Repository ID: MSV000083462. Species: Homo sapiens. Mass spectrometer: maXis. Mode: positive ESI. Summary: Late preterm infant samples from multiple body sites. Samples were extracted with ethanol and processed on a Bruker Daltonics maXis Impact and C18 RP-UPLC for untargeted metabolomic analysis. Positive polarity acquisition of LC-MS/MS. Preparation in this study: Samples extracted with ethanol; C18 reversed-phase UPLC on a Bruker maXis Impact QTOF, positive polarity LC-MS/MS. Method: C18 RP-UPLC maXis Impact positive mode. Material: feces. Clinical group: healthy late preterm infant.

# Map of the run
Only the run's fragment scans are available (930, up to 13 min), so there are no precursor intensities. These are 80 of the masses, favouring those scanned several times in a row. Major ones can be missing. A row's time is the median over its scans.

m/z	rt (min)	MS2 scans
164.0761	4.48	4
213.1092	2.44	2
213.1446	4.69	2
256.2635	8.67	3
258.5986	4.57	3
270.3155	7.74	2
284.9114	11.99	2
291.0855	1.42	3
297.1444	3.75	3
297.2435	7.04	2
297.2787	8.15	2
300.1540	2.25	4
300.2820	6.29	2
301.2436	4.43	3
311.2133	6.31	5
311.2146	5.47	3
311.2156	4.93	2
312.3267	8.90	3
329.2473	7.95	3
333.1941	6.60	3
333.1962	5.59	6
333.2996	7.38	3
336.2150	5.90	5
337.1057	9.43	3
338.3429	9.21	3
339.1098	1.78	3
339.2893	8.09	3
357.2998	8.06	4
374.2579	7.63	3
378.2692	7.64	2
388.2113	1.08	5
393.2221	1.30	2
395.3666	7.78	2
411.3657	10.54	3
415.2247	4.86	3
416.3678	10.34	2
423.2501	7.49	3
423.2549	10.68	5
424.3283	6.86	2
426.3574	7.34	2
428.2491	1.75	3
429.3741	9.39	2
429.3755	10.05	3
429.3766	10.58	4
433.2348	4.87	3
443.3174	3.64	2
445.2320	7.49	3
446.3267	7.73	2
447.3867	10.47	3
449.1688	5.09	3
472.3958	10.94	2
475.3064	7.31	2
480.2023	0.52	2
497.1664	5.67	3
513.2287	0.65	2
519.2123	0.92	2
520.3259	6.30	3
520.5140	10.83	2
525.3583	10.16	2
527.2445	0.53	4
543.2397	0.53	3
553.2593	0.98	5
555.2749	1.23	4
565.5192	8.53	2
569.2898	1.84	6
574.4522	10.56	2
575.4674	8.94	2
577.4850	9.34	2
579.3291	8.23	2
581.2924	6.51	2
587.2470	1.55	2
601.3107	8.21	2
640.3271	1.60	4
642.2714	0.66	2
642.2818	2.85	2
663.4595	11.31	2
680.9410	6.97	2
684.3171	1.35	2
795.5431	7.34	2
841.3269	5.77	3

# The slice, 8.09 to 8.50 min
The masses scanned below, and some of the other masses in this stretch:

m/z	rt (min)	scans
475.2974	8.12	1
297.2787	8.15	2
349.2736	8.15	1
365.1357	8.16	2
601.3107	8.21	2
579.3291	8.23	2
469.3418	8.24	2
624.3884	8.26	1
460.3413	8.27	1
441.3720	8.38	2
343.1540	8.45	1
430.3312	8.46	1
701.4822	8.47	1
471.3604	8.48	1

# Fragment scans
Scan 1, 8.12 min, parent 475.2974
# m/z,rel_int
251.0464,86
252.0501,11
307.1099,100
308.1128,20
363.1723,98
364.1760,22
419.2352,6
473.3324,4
Likely formula C28H43O4P ([M+H]+, ion C28H44O4P+). (p = 0.89). Likely class: Organic phosphoric acids and derivatives.
Assigned peaks:
  251.0464 = C12H12O4P+
  307.1099 = C16H20O4P+
  363.1723 = C20H28O4P+
  419.2352 = C24H36O4P+ (C4H8 lost)

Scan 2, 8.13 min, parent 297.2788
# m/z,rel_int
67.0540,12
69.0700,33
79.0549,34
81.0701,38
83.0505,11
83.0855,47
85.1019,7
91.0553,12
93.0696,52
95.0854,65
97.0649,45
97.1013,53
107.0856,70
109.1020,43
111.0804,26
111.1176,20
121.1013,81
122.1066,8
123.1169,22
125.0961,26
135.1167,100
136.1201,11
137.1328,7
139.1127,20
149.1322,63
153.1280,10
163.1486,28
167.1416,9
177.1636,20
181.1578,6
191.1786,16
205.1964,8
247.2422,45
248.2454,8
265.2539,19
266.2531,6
Likely formula C19H36O2 ([M+H]+, ion C19H37O2+). (p = 0.83). Likely class: Fatty Acyls.
Assigned peaks:
  67.0540 = C5H7+
  69.0700 = C5H9+
  79.0549 = C6H7+
  81.0701 = C6H9+
  83.0855 = C6H11+
  85.1019 = C6H13+
  91.0553 = C7H7+
  93.0696 = C7H9+
  95.0854 = C7H11+
  97.0649 = C6H9O+
  97.1013 = C7H13+
  107.0856 = C8H11+
  109.1020 = C8H13+
  111.0804 = C7H11O+
  111.1176 = C8H15+
  121.1013 = C9H13+
  123.1169 = C9H15+
  125.0961 = C8H13O+
  135.1167 = C10H15+
  137.1328 = C10H17+
  139.1127 = C9H15O+
  149.1322 = C11H17+
  153.1280 = C10H17O+
  163.1486 = C12H19+
  181.1578 = C12H21O+
  247.2422 = C18H31+
  265.2539 = C18H33O+ (CH4O lost)

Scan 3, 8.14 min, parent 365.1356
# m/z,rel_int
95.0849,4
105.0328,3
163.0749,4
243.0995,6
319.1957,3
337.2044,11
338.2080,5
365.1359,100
Ion formula probably C20H22NaO5+.

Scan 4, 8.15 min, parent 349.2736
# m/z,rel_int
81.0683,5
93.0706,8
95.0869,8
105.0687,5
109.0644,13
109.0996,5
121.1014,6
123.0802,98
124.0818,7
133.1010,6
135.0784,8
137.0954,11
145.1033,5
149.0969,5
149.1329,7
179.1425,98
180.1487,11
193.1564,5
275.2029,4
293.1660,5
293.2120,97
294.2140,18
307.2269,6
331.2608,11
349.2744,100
Ion formula C22H37O3+; adduct and structure open. (p = 0.99).
Assigned peaks:
  93.0706 = C7H9+
  109.0644 = C7H9O+
  121.1014 = C9H13+
  123.0802 = C8H11O+
  133.1010 = C10H13+
  137.0954 = C9H13O+
  149.0969 = C10H13O+
  149.1329 = C11H17+
  179.1425 = C12H19O+
  293.2120 = C18H29O3+ (C4H8 lost)
  307.2269 = C19H31O3+ (C3H6 lost)
  349.2744 = precursor

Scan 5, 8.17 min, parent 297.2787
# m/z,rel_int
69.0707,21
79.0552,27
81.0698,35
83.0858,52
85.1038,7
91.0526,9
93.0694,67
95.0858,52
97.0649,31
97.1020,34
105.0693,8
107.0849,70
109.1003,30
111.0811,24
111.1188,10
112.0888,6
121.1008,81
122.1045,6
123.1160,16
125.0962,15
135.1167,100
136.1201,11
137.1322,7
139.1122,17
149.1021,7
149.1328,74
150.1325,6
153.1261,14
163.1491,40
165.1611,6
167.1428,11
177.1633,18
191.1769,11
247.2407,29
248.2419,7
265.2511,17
Likely formula C19H36O2 ([M+H]+, ion C19H37O2+). (p = 0.83). Likely class: Fatty Acyls.
Assigned peaks:
  69.0707 = C5H9+
  79.0552 = C6H7+
  81.0698 = C6H9+
  83.0858 = C6H11+
  93.0694 = C7H9+
  95.0858 = C7H11+
  97.0649 = C6H9O+
  97.1020 = C7H13+
  105.0693 = C8H9+
  107.0849 = C8H11+
  109.1003 = C8H13+
  111.0811 = C7H11O+
  121.1008 = C9H13+
  123.1160 = C9H15+
  125.0962 = C8H13O+
  135.1167 = C10H15+
  137.1322 = C10H17+
  139.1122 = C9H15O+
  149.1328 = C11H17+
  163.1491 = C12H19+
  167.1428 = C11H19O+
  247.2407 = C18H31+
  265.2511 = C18H33O+ (CH4O lost)

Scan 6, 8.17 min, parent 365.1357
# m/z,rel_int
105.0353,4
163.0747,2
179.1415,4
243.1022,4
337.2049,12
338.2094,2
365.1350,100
Ion formula probably C20H22NaO5+. A better scan would help confirm this.

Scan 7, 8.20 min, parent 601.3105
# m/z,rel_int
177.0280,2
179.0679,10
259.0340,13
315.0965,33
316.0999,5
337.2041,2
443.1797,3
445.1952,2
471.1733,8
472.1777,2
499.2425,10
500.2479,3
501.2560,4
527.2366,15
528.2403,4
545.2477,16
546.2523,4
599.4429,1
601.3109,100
Likely formula C28H51O10P ([M+Na]+, ion C28H51NaO10P+). (p = 0.85).
Assigned peaks:
  177.0280 = C4H11NaO4P+
  179.0679 = C8H12NaO3+
  259.0340 = C8H13NaO6P+
  315.0965 = C12H21NaO6P+
  443.1797 = C19H33NaO8P+
  445.1952 = C19H35NaO8P+
  471.1733 = C20H33NaO9P+
  501.2560 = C23H43NaO8P+
  527.2366 = C24H41NaO9P+ (C4H10O lost)
  545.2477 = C24H43NaO10P+ (C4H8 lost)
  601.3109 = precursor

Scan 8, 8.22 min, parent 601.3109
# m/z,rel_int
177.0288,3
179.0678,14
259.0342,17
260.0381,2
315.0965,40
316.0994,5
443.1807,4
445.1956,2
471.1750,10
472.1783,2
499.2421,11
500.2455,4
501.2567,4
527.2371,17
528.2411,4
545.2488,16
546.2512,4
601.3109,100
Likely formula C28H51O10P ([M+Na]+, ion C28H51NaO10P+). (p = 0.85).
Assigned peaks:
  177.0288 = C4H11NaO4P+
  179.0678 = C8H12NaO3+
  259.0342 = C8H13NaO6P+
  315.0965 = C12H21NaO6P+
  443.1807 = C19H33NaO8P+
  471.1750 = C20H33NaO9P+
  499.2421 = C23H41NaO8P+
  501.2567 = C23H43NaO8P+
  527.2371 = C24H41NaO9P+ (C4H10O lost)
  545.2488 = C24H43NaO10P+ (C4H8 lost)
  601.3109 = precursor

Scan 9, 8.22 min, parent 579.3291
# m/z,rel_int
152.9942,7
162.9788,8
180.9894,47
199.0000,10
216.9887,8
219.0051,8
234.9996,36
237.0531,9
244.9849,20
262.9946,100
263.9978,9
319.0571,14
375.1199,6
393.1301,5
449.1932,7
Appears at about the same time as scan 7, and together they fit one molecule, C28H51O10P, as [M+Na]+ there and [M+H]+ here. That would make the ion C28H52O10P+.
Structure candidates for C28H51O10P [M+H]+, most likely first:
  CCCCOC(=O)CC(C(=O)OCCCC)P(=O)(OCCCC)C(CC(=O)OCCCC)C(=O)OCCCC (in silico) 0.18
  none of these 0.82
Assigned peaks:
  152.9942 = C3H6O5P+
  162.9788 = C4H4O5P+
  180.9894 = C4H6O6P+
  199.0000 = C4H8O7P+
  216.9887 = C7H6O6P+
  219.0051 = C7H8O6P+
  234.9996 = C7H8O7P+
  244.9849 = C8H6O7P+
  262.9946 = C8H8O8P+
  393.1301 = C16H26O9P+
  449.1932 = C20H34O9P+

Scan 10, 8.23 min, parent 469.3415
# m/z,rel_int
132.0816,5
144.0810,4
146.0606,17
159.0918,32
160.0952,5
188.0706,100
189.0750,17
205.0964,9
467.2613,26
Likely formula C29H44N2O3 ([M+H]+, ion C29H45N2O3+). (p = 0.96). Likely class: Carboxylic acids and derivatives.
Assigned peaks:
  132.0816 = C9H10N+
  144.0810 = C10H10N+
  146.0606 = C9H8NO+
  159.0918 = C10H11N2+
  188.0706 = C11H10NO2+
  205.0964 = C11H13N2O2+

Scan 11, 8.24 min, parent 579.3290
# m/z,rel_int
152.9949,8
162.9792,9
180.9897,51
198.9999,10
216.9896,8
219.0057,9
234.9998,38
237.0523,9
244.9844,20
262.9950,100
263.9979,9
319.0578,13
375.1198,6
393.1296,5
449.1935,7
Elutes with scan 7, and the two masses fit one molecule, C28H51O10P, as [M+Na]+ there and [M+H]+ here. That would make the ion C28H52O10P+.
Assigned peaks:
  152.9949 = C3H6O5P+
  162.9792 = C4H4O5P+
  180.9897 = C4H6O6P+
  198.9999 = C4H8O7P+
  216.9896 = C7H6O6P+
  219.0057 = C7H8O6P+
  234.9998 = C7H8O7P+
  237.0523 = C8H14O6P+
  244.9844 = C8H6O7P+
  262.9950 = C8H8O8P+
  393.1296 = C16H26O9P+
  449.1935 = C20H34O9P+

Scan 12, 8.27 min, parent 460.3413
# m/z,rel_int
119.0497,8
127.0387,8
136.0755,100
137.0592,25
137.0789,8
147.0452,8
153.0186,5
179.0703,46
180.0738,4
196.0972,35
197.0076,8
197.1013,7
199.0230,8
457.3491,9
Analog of FA 18:1 amide of tyrosine; mass difference +14.0157, +CH2. That gives C28H45NO4 ([M+H]+). The scaffold is a hypothesis.
Assigned peaks:
  119.0497 = C8H7O+
  136.0755 = C8H10NO+
  137.0592 = C8H9O2+
  147.0452 = C9H7O2+
  179.0703 = C10H11O3+
  196.0972 = C10H14NO3+

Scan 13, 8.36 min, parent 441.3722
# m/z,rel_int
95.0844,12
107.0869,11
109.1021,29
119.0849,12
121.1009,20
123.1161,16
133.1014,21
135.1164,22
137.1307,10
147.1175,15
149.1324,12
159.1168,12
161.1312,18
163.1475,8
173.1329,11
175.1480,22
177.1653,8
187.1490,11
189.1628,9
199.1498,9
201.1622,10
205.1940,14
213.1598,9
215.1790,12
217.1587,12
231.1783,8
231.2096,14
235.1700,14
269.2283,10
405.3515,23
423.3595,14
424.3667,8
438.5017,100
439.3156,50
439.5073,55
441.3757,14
Ion formula C30H49O2+; adduct and structure open. (p = 0.99).
Structure candidates for C30H48O2 [M+H]+, most likely first:
  22-Hydoxy-2-hopen-1-one, CC(C)(O)C1CCC2(C)C1CCC1(C)C2CCC2C3(C)C(=O)C=CC(C)(C)C3CCC21C 0.16
  11-oxo-beta-amyrin, CC1(C)CCC2(C)CCC3(C)C(=CC(=O)C4C5(C)CCC(O)C(C)(C)C5CCC43C)C2C1 0.03
  none of these 0.81
Assigned peaks:
  109.1021 = C8H13+
  119.0849 = C9H11+
  121.1009 = C9H13+
  123.1161 = C9H15+
  133.1014 = C10H13+
  135.1164 = C10H15+
  147.1175 = C11H15+
  149.1324 = C11H17+
  159.1168 = C12H15+
  163.1475 = C12H19+
  173.1329 = C13H17+
  175.1480 = C13H19+
  187.1490 = C14H19+
  189.1628 = C14H21+
  205.1940 = C15H25+
  215.1790 = C16H23+
  217.1587 = C15H21O+
  231.2096 = C17H27+
  235.1700 = C15H23O2+
  269.2283 = C20H29+
  405.3515 = C30H45+ (2 H2O lost)
  423.3595 = C30H47O+ (H2O lost)
  441.3757 = precursor

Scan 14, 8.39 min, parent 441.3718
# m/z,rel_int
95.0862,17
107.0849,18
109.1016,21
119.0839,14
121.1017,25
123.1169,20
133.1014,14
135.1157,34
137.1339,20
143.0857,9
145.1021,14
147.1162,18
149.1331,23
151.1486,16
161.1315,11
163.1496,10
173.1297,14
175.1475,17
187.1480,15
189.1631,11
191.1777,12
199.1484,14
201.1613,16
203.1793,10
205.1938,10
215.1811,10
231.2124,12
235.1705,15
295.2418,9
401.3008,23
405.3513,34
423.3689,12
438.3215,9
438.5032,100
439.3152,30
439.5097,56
Ion formula C30H49O2+; adduct and structure open.

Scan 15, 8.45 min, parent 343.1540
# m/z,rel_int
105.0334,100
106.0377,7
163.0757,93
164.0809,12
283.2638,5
Tentatively Di(propylene glycol) dibenzoate, CC(COCC(C)OC(=O)c1ccccc1)OC(=O)c1ccccc1 (C20H22O5, [M+H]+). (p = 0.61). Likely class: Benzene and substituted derivatives.
Structure candidates for C20H22O5 [M+H]+, most likely first:
  Di(propylene glycol) dibenzoate, CC(COCC(C)OC(=O)c1ccccc1)OC(=O)c1ccccc1 0.61
  2-(2-benzoyloxypropoxy)propyl benzoate, CC(COC(=O)c1ccccc1)OCC(C)OC(=O)c1ccccc1 0.11
  3-(3-benzoyloxypropoxy)propyl benzoate, O=C(OCCCOCCCOC(=O)c1ccccc1)c1ccccc1 0.10
  2-(1-benzoyloxypropan-2-yloxy)propyl benzoate, CC(COC(=O)c1ccccc1)OC(C)COC(=O)c1ccccc1 0.09
  none of these 0.09
Assigned peaks:
  105.0334 = C7H5O+
  163.0757 = C10H11O2+

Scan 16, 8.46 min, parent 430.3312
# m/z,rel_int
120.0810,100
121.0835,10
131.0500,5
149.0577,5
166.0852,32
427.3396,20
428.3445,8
Likely formula C27H43NO3 ([M+H]+, ion C27H44NO3+). (p = 0.97). Likely class: Carboxylic acids and derivatives.
Assigned peaks:
  120.0810 = C8H10N+
  131.0500 = C9H7O+
  166.0852 = C9H12NO2+

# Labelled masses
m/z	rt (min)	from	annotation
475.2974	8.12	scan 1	probably C28H43O4P [M+H]+
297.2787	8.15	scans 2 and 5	probably C19H36O2 [M+H]+
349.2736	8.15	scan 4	C22H37O3+
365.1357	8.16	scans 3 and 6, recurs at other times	tentatively C20H22NaO5+ (perhaps background, or a peak's tail)
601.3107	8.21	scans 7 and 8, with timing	probably [M+Na]+ of the molecule that gives 579.3291 (C28H51O10P)
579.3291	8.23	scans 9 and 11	probably C28H51O10P [M+H]+
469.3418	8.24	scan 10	probably C29H44N2O3 [M+H]+
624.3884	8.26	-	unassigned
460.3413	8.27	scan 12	probably C28H45NO4 [M+H]+
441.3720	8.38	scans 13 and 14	C30H49O2+
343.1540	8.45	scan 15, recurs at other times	tentatively Di(propylene glycol) dibenzoate, C20H22O5 [M+H]+, usually a lab contaminant (perhaps background, or a peak's tail)
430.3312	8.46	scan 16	probably C27H43NO3 [M+H]+
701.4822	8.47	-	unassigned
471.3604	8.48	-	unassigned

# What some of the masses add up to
- At 8.23 min, 2 masses probably come from one molecule, C28H51O10P: 579.3291 [M+H]+ and 601.3107 [M+Na]+.